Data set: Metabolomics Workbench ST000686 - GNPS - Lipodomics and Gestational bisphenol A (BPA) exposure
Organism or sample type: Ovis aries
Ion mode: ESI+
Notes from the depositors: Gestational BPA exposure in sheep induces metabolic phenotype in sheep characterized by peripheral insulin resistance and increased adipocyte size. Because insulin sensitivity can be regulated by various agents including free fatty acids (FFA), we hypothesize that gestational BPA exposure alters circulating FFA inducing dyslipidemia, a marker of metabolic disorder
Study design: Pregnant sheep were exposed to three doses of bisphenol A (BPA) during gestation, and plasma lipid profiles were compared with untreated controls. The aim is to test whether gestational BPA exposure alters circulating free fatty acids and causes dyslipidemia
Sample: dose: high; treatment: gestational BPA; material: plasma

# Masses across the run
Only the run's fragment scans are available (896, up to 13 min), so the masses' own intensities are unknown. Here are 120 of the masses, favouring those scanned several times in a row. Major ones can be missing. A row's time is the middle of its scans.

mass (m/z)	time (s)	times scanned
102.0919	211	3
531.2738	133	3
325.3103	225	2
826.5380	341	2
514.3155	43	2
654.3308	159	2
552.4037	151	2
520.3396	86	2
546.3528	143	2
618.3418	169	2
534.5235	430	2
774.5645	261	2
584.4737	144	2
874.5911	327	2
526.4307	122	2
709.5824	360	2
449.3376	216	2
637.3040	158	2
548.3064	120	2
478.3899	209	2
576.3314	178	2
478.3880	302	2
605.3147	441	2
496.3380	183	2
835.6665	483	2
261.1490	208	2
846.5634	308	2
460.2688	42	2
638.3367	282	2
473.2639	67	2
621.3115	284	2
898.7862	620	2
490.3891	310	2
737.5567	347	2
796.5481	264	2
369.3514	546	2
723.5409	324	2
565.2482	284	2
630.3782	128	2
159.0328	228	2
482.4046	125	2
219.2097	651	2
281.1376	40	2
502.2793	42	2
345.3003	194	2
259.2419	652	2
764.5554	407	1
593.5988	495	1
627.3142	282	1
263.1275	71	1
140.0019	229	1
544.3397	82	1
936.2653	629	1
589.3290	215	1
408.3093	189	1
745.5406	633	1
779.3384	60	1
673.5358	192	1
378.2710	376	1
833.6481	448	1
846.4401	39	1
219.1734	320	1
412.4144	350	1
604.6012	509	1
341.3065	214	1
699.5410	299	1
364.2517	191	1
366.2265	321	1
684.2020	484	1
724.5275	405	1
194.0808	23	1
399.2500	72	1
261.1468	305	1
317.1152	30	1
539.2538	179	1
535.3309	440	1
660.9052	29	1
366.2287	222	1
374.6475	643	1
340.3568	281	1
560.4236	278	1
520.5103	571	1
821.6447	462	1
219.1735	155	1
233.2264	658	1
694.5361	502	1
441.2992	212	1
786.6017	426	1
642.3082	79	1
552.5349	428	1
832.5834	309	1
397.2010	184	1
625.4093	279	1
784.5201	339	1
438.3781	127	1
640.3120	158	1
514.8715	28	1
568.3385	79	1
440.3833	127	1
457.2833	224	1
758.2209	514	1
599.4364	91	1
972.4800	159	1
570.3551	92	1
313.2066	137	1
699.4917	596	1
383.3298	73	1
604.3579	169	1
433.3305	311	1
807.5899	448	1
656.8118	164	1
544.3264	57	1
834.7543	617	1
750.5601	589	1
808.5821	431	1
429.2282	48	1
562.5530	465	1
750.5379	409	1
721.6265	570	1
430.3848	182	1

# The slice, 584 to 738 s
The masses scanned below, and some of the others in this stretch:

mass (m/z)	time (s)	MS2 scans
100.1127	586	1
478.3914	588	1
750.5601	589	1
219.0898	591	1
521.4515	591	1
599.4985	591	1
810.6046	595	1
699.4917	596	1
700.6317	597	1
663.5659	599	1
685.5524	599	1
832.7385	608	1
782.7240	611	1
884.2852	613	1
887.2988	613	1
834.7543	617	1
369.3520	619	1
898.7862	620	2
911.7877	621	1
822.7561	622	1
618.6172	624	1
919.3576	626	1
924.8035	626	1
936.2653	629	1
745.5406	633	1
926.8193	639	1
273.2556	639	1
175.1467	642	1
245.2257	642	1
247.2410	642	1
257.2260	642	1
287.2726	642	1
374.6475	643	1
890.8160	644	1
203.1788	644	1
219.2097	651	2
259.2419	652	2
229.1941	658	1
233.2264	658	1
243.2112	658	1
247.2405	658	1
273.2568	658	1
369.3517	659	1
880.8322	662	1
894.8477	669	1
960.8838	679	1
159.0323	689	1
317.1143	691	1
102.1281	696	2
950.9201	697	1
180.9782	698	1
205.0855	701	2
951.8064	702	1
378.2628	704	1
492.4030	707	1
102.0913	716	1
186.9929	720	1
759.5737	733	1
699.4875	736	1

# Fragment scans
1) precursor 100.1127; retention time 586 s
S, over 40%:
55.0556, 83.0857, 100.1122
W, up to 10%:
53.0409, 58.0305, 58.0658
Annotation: Neutral losses: NH3 to 83.0857, C2H7N to 55.0556. Ion formula C6H14N+; adduct and structure open.

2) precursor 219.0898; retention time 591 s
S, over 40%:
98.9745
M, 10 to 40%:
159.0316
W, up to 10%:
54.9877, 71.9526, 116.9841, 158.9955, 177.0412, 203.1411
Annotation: Likely metal adduct ion.

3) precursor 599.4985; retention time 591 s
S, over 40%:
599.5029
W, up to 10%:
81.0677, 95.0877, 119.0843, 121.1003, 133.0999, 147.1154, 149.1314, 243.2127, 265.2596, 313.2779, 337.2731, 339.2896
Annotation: Fragments with one fitting formula: 149.1314 C11H17+, 121.1003 C9H13+.

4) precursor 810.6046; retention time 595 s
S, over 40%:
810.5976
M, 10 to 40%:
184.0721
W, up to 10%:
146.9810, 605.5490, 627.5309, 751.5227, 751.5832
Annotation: Ion formula C44H86NNaO8P+; adduct and structure open. Likely class: Glycerophospholipids.

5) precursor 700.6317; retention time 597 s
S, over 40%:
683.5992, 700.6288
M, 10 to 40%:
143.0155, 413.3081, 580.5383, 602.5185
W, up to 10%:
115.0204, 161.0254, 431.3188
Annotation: Ion formula C42H86NO4S+; adduct and structure open.

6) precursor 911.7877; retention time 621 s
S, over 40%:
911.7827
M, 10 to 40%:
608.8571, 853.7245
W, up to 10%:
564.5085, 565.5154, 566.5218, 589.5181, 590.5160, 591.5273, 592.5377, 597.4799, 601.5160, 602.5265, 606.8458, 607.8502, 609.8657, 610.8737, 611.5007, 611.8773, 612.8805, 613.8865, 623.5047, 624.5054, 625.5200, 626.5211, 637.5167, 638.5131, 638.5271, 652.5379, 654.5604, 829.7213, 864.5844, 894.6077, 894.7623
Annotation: Neutral losses: NH3 to 894.7623. Ion formula C58H104NO6+; adduct and structure open. The selected precursor is its M+1 isotope peak.

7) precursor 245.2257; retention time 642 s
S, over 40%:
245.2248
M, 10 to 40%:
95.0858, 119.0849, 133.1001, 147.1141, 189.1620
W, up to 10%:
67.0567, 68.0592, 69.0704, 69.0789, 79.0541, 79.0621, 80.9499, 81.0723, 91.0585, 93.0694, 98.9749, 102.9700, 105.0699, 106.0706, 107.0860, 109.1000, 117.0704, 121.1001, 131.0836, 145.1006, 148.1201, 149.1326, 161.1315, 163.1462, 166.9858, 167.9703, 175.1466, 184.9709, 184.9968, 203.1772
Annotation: Neutral losses: C3H6 to 203.1772, C4H8 to 189.1620. Peaks explained: 189.1620 C14H21+, 133.1001 C10H13+, 119.0849 C9H11+, 95.0858 C7H11+. Ion formula C18H29+; adduct and structure open.
Structure candidates for C18H30O [M+H-H2O]+, most likely first:
  44% octadeca-7,9,12,15-tetraen-6-ol, CCC=CCC=CCC=CC=CC(O)CCCCC
  6% octadeca-3,6,10,12-tetraen-9-ol, CCC=CCC=CCC(O)C=CC=CCCCCC
  4% octadeca-4,6,9,12-tetraen-3-ol, CCCCCC=CCC=CCC=CC=CC(O)CC
  46% not listed

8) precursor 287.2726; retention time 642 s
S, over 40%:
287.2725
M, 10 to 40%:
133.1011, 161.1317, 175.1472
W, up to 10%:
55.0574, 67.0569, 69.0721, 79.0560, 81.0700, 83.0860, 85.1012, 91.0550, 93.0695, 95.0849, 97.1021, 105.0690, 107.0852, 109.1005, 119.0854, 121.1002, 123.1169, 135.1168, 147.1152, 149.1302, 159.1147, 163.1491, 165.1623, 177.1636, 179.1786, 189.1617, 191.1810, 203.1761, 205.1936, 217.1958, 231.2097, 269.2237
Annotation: Ion formula C21H35+; adduct and structure open.

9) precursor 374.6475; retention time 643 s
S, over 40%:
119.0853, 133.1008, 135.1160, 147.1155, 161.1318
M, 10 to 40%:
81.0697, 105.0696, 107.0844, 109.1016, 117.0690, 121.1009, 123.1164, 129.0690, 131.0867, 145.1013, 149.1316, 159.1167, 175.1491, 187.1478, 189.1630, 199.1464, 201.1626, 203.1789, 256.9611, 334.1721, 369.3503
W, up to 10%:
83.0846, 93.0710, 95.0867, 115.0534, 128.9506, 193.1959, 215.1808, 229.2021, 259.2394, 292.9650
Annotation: Fragments with one fitting formula: 161.1318 C12H17+, 135.1160 C10H15+, 133.1008 C10H13+, 121.1009 C9H13+, 119.0853 C9H11+.

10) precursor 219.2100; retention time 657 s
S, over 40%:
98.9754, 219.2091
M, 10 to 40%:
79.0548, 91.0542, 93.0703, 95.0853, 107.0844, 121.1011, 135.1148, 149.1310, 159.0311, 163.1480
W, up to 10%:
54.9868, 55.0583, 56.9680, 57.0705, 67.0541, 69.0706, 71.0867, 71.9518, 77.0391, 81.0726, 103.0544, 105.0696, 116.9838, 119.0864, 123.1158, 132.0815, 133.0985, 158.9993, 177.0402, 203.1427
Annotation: Neutral losses: C4H8 to 163.1480. Assigned product ions: 121.1011 C9H13+, 107.0844 C8H11+, 93.0703 C7H9+. Ion formula probably C16H27+.

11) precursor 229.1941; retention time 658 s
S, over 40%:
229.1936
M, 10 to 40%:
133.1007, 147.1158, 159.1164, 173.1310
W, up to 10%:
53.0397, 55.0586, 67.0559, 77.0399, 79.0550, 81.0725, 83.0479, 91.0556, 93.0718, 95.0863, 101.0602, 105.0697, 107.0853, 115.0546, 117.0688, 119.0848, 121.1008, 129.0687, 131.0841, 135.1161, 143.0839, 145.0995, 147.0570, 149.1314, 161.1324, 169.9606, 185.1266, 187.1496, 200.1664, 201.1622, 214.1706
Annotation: Ion formula C17H25+; adduct and structure open.

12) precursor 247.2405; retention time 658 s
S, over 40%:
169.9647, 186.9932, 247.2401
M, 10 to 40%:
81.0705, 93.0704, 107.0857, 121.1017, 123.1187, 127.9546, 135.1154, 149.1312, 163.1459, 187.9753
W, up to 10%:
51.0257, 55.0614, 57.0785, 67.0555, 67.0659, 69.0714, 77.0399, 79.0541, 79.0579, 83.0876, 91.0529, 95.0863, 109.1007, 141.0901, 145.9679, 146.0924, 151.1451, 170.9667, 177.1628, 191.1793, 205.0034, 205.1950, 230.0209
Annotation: Ion formula C18H31+; adduct and structure open.

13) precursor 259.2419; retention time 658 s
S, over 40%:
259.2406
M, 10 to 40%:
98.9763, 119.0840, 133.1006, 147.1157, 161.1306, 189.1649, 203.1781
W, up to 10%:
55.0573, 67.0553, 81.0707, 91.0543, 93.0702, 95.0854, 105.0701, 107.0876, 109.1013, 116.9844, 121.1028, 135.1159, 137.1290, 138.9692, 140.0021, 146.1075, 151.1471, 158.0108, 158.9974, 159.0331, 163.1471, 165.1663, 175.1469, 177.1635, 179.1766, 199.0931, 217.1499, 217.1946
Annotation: Neutral losses: C3H6 to 217.1946, C4H8 to 203.1781. Ion formula probably C19H31+.
Structure candidates for C19H32O [M+H-H2O]+, most likely first:
  7% CCCC=CCC=CCC=CC=CC(O)CCCCC (in silico)
  3% CCCC=CCC=CC=CC(O)CC=CCCCCC (in silico)
  90% not listed

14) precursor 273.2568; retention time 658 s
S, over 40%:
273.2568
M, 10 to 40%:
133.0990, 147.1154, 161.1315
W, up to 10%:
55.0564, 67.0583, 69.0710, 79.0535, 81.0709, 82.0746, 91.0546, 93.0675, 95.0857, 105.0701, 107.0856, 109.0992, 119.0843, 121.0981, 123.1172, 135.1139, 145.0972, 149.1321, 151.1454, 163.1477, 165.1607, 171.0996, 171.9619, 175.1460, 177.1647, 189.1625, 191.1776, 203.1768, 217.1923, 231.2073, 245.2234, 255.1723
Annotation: Neutral losses: C2H4 to 245.2234, C4H8 to 217.1923. Ion formula probably C20H33+. A better scan would help confirm this.

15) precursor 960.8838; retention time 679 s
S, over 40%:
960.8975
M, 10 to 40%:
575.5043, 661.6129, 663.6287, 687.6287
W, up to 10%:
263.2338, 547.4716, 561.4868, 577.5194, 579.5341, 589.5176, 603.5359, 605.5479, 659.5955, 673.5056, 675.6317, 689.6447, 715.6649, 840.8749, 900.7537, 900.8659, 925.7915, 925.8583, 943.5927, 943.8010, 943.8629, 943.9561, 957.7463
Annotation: Ion formula probably C61H116NO6+.

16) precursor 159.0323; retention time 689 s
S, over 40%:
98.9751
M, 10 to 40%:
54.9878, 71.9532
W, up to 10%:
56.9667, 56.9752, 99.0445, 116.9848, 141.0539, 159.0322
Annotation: Likely inorganic or metal-containing ion.

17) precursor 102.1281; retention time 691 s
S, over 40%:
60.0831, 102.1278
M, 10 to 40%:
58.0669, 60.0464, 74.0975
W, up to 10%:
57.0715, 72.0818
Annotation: Neutral losses: C2H4 to 74.0975. Ion formula probably C6H16N+.

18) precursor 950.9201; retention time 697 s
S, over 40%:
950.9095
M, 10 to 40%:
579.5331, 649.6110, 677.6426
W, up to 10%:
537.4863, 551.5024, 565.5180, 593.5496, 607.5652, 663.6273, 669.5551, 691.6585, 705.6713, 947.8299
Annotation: Ion formula probably C60H120NO6+.

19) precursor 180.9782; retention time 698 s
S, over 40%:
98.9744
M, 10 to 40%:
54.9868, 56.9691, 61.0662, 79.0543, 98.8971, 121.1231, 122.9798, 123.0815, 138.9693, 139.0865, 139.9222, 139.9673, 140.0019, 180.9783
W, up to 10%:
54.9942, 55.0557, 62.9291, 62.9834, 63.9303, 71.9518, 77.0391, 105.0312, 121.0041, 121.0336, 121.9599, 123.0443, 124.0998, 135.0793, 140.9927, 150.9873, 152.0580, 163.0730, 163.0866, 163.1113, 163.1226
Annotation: No confident match or formula.

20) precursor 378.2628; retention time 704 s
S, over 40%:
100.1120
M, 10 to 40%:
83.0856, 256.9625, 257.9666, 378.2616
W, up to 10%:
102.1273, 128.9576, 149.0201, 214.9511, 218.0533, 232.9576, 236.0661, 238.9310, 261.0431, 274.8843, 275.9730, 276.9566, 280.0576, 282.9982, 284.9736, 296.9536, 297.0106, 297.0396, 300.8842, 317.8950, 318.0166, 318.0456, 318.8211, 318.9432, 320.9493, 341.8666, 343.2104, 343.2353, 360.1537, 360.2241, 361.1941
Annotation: Fragment formulas: 100.1120 C6H14N+, 83.0856 C6H11+. Likely formula C22H35NO4 ([M+H]+, ion C22H36NO4+). Likely class: Benzene and substituted derivatives.

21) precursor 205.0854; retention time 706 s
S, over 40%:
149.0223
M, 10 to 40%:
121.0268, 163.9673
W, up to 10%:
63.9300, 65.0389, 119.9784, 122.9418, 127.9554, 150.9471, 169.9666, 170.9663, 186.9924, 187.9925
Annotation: Neutral losses: C4H8 to 149.0223. Assigned ions: 149.0223 C8H5O3+, 65.0389 C5H5+. Likely Monobutyl phthalate, CCCCOC(=O)c1ccccc1C(=O)O or a close isomer (C12H14O4, [M+H-H2O]+). Likely class: Benzene and substituted derivatives.
Structure candidates for C12H14O4 [M+H-H2O]+, most likely first:
  40% Monobutyl phthalate, CCCCOC(=O)c1ccccc1C(=O)O
  60% not listed

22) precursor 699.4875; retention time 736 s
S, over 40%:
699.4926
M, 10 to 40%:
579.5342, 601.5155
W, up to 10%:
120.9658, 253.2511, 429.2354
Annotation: Fragments: 601.5155 C37H70NaO4+, 579.5342 C35H72NaO4+, 429.2354 C20H39NaO6P+. Likely formula C37H73O8P ([M+Na]+, ion C37H73NaO8P+). Likely class: Glycerophospholipids.

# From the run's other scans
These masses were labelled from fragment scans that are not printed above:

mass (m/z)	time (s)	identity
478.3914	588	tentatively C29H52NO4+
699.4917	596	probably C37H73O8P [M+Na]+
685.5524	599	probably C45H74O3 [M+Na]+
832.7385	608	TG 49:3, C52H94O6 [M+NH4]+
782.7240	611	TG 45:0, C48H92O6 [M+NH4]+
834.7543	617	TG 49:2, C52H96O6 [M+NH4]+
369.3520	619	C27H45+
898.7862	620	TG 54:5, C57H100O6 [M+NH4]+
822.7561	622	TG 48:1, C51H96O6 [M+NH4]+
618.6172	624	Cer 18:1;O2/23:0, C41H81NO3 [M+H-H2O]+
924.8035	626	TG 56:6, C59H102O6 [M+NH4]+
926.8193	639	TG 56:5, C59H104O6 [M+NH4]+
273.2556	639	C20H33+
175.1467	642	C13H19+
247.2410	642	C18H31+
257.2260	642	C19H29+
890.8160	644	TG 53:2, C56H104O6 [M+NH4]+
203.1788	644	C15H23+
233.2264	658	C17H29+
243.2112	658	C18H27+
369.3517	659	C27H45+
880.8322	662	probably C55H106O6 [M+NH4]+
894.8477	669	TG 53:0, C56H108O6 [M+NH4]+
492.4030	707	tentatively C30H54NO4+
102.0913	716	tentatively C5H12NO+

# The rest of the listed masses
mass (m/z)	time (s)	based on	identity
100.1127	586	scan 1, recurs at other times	probably C6H14N+ (perhaps background, or a peak's tail)
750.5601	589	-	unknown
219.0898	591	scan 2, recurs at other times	probably a metal adduct ion (perhaps background, or a peak's tail)
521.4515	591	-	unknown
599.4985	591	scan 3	unknown
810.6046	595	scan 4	C44H86NNaO8P+
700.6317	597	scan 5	C42H86NO4S+
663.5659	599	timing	probably [M+H]+ of the molecule that gives 685.5524 (C45H74O3)
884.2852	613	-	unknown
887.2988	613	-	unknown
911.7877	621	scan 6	perhaps an isotope peak of C58H104NO6+
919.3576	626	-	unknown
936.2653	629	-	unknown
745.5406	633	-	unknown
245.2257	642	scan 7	C18H29+
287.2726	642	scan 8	C21H35+
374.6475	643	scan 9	unknown
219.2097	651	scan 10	tentatively C16H27+
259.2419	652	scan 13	tentatively C19H31+
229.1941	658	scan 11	C17H25+
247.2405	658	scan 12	probably C18H31+
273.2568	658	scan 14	tentatively C20H33+
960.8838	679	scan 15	perhaps an isotope peak of C61H116NO6+
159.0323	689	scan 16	probably an inorganic or metal-containing ion
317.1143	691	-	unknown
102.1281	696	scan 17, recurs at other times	tentatively C6H16N+ (perhaps background, or a peak's tail)
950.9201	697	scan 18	tentatively C60H120NO6+
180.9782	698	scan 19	unknown
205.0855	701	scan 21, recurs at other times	likely Monobutyl phthalate or an isomer, C12H14O4 [M+H-H2O]+, usually a lab contaminant (perhaps background, or a peak's tail)
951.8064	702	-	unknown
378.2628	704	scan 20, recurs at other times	probably C22H35NO4 [M+H]+ (perhaps background, or a peak's tail)
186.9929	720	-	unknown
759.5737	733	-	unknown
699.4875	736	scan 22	probably C37H73O8P [M+Na]+

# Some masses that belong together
- At 599 s, 2 masses probably come from one molecule, C45H74O3: 685.5524 [M+Na]+ and 663.5659 [M+H]+.